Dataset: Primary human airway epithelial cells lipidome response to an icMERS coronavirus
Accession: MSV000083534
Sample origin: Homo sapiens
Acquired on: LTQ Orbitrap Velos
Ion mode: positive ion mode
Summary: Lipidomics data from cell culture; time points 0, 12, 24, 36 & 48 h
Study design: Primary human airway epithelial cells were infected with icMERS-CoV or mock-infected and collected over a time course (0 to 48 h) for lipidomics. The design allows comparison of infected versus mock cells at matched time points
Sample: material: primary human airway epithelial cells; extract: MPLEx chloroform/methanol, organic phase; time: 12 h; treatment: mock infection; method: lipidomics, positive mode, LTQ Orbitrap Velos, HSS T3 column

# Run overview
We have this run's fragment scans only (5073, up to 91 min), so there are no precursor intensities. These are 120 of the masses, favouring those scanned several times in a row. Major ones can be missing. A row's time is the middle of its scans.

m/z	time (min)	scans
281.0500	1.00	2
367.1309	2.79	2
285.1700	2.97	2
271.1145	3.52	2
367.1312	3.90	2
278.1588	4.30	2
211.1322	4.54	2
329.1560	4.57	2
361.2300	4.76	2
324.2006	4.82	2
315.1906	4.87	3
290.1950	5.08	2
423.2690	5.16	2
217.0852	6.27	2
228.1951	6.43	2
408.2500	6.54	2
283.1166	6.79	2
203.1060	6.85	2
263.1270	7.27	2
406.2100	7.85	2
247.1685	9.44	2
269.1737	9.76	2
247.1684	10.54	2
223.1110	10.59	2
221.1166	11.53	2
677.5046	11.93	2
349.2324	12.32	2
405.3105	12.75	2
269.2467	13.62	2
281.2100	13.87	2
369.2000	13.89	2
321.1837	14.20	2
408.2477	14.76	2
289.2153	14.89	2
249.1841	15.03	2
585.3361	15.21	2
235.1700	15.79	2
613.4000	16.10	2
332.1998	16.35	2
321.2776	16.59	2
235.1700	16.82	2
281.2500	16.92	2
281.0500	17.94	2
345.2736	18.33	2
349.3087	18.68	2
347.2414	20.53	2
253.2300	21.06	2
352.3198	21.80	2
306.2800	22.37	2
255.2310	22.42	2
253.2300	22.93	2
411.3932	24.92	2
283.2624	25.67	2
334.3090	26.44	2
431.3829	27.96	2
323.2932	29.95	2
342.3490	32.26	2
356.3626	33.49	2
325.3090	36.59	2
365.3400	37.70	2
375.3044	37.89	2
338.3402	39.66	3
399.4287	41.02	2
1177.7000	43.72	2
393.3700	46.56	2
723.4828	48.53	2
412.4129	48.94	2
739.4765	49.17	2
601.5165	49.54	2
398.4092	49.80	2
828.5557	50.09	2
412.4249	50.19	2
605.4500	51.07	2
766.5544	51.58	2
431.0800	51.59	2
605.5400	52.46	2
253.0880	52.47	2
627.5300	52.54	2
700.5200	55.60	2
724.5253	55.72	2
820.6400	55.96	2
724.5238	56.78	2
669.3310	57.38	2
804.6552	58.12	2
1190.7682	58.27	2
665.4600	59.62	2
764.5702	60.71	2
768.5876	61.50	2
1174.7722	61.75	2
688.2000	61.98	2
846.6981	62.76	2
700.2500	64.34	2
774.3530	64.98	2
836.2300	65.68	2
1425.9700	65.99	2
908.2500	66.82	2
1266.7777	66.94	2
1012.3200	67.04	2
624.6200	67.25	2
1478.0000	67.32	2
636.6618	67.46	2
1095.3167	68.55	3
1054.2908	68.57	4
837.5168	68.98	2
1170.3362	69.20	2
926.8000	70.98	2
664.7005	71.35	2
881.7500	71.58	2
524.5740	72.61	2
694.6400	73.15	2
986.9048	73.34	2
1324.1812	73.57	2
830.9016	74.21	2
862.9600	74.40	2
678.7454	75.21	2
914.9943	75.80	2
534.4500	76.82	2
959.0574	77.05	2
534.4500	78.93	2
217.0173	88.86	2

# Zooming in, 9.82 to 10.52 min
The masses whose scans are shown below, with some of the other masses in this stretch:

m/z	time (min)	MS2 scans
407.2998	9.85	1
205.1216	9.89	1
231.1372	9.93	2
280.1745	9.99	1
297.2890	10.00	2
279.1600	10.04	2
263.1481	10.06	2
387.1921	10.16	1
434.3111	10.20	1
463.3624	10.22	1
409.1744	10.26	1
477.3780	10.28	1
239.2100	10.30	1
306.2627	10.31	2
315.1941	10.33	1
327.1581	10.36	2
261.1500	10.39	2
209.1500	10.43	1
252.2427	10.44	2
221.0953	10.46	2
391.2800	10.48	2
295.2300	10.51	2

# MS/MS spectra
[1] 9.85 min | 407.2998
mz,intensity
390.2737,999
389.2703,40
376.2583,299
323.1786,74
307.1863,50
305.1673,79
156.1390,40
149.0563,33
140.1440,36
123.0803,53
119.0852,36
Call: Ion formula probably C22H39N4O3+.
Peaks:
  123.0803 = C8H11O+
  376.2583 = C21H34N3O3+ (CH5N lost)
  390.2737 = C22H36N3O3+ (NH3 lost)

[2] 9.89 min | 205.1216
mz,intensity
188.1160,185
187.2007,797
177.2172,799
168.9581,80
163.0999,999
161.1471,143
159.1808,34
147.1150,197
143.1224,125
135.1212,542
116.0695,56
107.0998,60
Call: Composition C13H17O2+; not identified further. A better scan would help confirm this. Some main peaks are unassigned, so the spectrum may be mixed.

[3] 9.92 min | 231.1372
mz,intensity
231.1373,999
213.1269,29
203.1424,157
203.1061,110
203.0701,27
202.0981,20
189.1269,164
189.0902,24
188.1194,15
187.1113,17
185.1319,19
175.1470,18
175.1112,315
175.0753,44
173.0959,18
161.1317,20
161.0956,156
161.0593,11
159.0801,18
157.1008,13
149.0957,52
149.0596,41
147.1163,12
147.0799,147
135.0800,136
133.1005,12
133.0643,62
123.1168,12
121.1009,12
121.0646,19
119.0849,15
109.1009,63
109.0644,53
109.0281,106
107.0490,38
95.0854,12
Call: Composition C15H19O2+; not identified further.
Peaks:
  107.0490 = C7H7O+
  109.0281 = C6H5O2+
  109.0644 = C7H9O+
  109.1009 = C8H13+
  119.0849 = C9H11+
  121.0646 = C8H9O+
  133.0643 = C9H9O+ (C6H10O lost)
  135.0800 = C9H11O+ (C6H8O lost)
  147.0799 = C10H11O+ (C5H8O lost)
  149.0596 = C9H9O2+ (C6H10 lost)
  149.0957 = C10H13O+ (C5H6O lost)
  157.1008 = C12H13+ (C3H6O2 lost)
  159.0801 = C11H11O+ (C4H8O lost)
  161.0956 = C11H13O+ (C4H6O lost)
  161.1317 = C12H17+ (C3H2O2 lost)
  173.0959 = C12H13O+ (C3H6O lost)
  175.0753 = C11H11O2+ (C4H8 lost)
  175.1112 = C12H15O+ (C3H4O lost)
  175.1470 = C13H19+ (C2O2 lost)
  185.1319 = C14H17+ (CH2O2 lost)
  187.1113 = C13H15O+ (C2H4O lost)
  189.0902 = C12H13O2+ (C3H6 lost)
  189.1269 = C13H17O+ (C2H2O lost)
  203.1061 = C13H15O2+ (C2H4 lost)
  203.1424 = C14H19O+ (CO lost)
  213.1269 = C15H17O+ (H2O lost)
  231.1373 = C15H19O2+ (precursor)

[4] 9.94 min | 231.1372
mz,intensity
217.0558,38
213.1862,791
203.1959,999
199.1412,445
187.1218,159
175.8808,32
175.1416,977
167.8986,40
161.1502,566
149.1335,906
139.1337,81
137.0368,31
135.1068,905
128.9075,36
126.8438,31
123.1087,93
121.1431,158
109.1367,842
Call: Composition C15H19O2+; not identified further. A better scan would help confirm this. Some main peaks are unassigned, so the spectrum may be mixed.

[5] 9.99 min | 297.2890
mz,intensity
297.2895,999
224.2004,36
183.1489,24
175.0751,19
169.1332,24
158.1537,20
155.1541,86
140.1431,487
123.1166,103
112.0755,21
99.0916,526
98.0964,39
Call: C18H37N2O+; most likely C18H36N2O as [M+H]+. No structure assigned.
Peaks:
  98.0964 = C6H12N+
  99.0916 = C5H11N2+
  123.1166 = C9H15+
  140.1431 = C9H18N+
  155.1541 = C9H19N2+
  169.1332 = C9H17N2O+
  183.1489 = C10H19N2O+
  224.2004 = C14H26NO+ (C4H11N lost)
  297.2895 = C18H37N2O+ (precursor)
Possible structures for C18H36N2O [M+H]+ (probability):
  16% N-(2,2,6,6-tetramethylpiperidin-4-yl)nonanamide, CCCCCCCCC(=O)NC1CC(C)(C)NC(C)(C)C1
  14% CC1(C)CC(OC2CC(C)(C)NC(C)(C)C2)CC(C)(C)N1
  10% CC1(C)CCCC(C)(C)N1N1C(C)(C)CC(O)CC1(C)C
  60% not listed

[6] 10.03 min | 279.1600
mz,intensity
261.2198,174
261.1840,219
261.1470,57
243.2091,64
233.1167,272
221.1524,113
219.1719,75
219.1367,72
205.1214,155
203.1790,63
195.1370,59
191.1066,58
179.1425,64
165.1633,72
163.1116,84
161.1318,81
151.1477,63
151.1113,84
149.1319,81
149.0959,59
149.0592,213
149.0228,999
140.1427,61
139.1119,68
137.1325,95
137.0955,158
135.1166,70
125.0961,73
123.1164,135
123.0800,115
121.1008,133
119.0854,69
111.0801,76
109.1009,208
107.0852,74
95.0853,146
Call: By mass alone: 165.1633 C12H21+, 163.1116 C11H15O+, 161.1318 C12H17+, 151.1477 C11H19+, 151.1113 C10H15O+, 149.1319 C11H17+, 149.0959 C10H13O+, 140.1427 C9H18N+, 139.1119 C9H15O+, 137.1325 C10H17+, 135.1166 C10H15+, 125.0961 C8H13O+, 123.1164 C9H15+, 121.1008 C9H13+, 119.0854 C9H11+, 109.1009 C8H13+, 107.0852 C8H11+, 95.0853 C7H11+. No formula scored well. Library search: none.

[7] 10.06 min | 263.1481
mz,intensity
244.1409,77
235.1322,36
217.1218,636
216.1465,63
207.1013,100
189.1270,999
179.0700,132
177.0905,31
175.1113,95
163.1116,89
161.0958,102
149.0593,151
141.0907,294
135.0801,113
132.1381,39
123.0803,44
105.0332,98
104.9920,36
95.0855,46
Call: By mass alone: 163.1116 C11H15O+, 141.0907 C8H13O2+. No formula scored well. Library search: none.

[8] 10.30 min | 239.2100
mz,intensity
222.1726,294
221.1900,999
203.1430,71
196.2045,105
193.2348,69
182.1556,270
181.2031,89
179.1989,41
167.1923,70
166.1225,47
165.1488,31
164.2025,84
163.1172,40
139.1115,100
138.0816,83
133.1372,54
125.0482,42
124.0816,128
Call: Ion formula probably C14H27N2O+. A better scan would help confirm this. Some main peaks are unassigned, so the spectrum may be mixed.

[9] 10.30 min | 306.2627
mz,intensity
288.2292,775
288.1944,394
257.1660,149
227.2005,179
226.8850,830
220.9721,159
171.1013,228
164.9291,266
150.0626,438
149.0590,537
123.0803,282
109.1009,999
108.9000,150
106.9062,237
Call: No formula scored well. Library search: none.

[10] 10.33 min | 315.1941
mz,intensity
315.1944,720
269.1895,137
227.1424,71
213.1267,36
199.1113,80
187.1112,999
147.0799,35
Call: Level 2: 1,4a-dimethyl-9-oxo-7-propan-2-yl-3,4,10,10a-tetrahydro-2H-phenanthrene-1-carboxylic acid | C20H26O3 | [M+H]+ | CC(C)c1ccc2c(c1)C(=O)CC1C(C)(C(=O)O)CCCC21C.
Peaks:
  147.0799 = C10H11O+
  187.1112 = C13H15O+
  199.1113 = C14H15O+
  213.1267 = C15H17O+
  227.1424 = C16H19O+ (C4H8O2 lost)
  269.1895 = C19H25O+ (CH2O2 lost)
  315.1944 = C20H27O3+ (precursor)

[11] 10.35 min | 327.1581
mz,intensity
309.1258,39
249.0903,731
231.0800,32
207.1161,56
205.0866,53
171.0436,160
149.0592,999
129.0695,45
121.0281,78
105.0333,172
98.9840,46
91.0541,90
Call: C20H23O4+; most likely C20H22O4 as [M+H]+. No structure assigned.
Peaks:
  91.0541 = C7H7+
  105.0333 = C7H5O+
  121.0281 = C7H5O2+
  129.0695 = C10H9+
  149.0592 = C9H9O2+
  171.0436 = C11H7O2+
  207.1161 = C16H15+
  249.0903 = C17H13O2+

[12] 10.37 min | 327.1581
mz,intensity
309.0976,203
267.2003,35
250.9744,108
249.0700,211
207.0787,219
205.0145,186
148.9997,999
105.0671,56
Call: Composition C20H23O4+; not identified further. A better scan would help confirm this. Some main peaks are unassigned, so the spectrum may be mixed.

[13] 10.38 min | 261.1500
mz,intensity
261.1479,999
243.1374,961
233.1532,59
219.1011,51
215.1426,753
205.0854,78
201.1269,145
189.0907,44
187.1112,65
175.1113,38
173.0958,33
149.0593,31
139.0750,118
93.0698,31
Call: Probably not a sample metabolite as such: calcium adduct ion, CaC13H23N3+.

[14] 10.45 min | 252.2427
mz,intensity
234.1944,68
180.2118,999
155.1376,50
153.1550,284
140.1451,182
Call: Composition C15H30N3+; not identified further. A better scan would help confirm this. Some main peaks are unassigned, so the spectrum may be mixed.

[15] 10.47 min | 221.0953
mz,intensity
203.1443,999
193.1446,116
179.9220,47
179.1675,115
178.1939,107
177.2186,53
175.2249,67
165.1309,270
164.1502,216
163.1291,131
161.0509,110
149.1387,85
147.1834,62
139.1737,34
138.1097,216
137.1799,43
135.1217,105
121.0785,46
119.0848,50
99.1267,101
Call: Composition C16H13O+; not identified further. A better scan would help confirm this. Some main peaks are unassigned, so the spectrum may be mixed.

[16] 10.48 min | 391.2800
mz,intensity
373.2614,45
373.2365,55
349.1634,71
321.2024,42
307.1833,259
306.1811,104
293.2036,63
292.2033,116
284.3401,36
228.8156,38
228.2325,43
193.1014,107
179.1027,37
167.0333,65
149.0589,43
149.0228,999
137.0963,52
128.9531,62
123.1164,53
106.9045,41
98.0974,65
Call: By mass alone: 137.0963 C9H13O+, 123.1164 C9H15+. No formula scored well. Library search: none.

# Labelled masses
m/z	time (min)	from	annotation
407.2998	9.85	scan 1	tentatively C22H39N4O3+
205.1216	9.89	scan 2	probably C13H17O2+ (the spectrum may be mixed)
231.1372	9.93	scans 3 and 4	C15H19O2+
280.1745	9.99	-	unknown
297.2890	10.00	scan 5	probably C18H36N2O [M+H]+
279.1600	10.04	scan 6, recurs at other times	unknown (perhaps background, or a peak's tail)
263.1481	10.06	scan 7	unknown
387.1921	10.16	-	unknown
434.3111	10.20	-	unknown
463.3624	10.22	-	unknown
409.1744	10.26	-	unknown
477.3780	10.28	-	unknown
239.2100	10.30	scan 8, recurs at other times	tentatively C14H27N2O+ (the spectrum may be mixed) (perhaps background, or a peak's tail)
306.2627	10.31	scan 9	unknown
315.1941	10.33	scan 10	putatively 1,4a-dimethyl-9-oxo-7-propan-2-yl-3,4,10,10a-tetrahydro-2H-phenanthrene-1-carboxylic acid, C20H26O3 [M+H]+
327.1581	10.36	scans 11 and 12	probably C20H22O4 [M+H]+
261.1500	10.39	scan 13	probably a calcium adduct ion
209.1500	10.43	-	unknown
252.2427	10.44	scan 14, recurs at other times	probably C15H30N3+ (the spectrum may be mixed) (perhaps background, or a peak's tail)
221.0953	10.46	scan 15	probably C16H13O+ (the spectrum may be mixed)
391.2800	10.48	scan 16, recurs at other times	unknown (perhaps background, or a peak's tail)
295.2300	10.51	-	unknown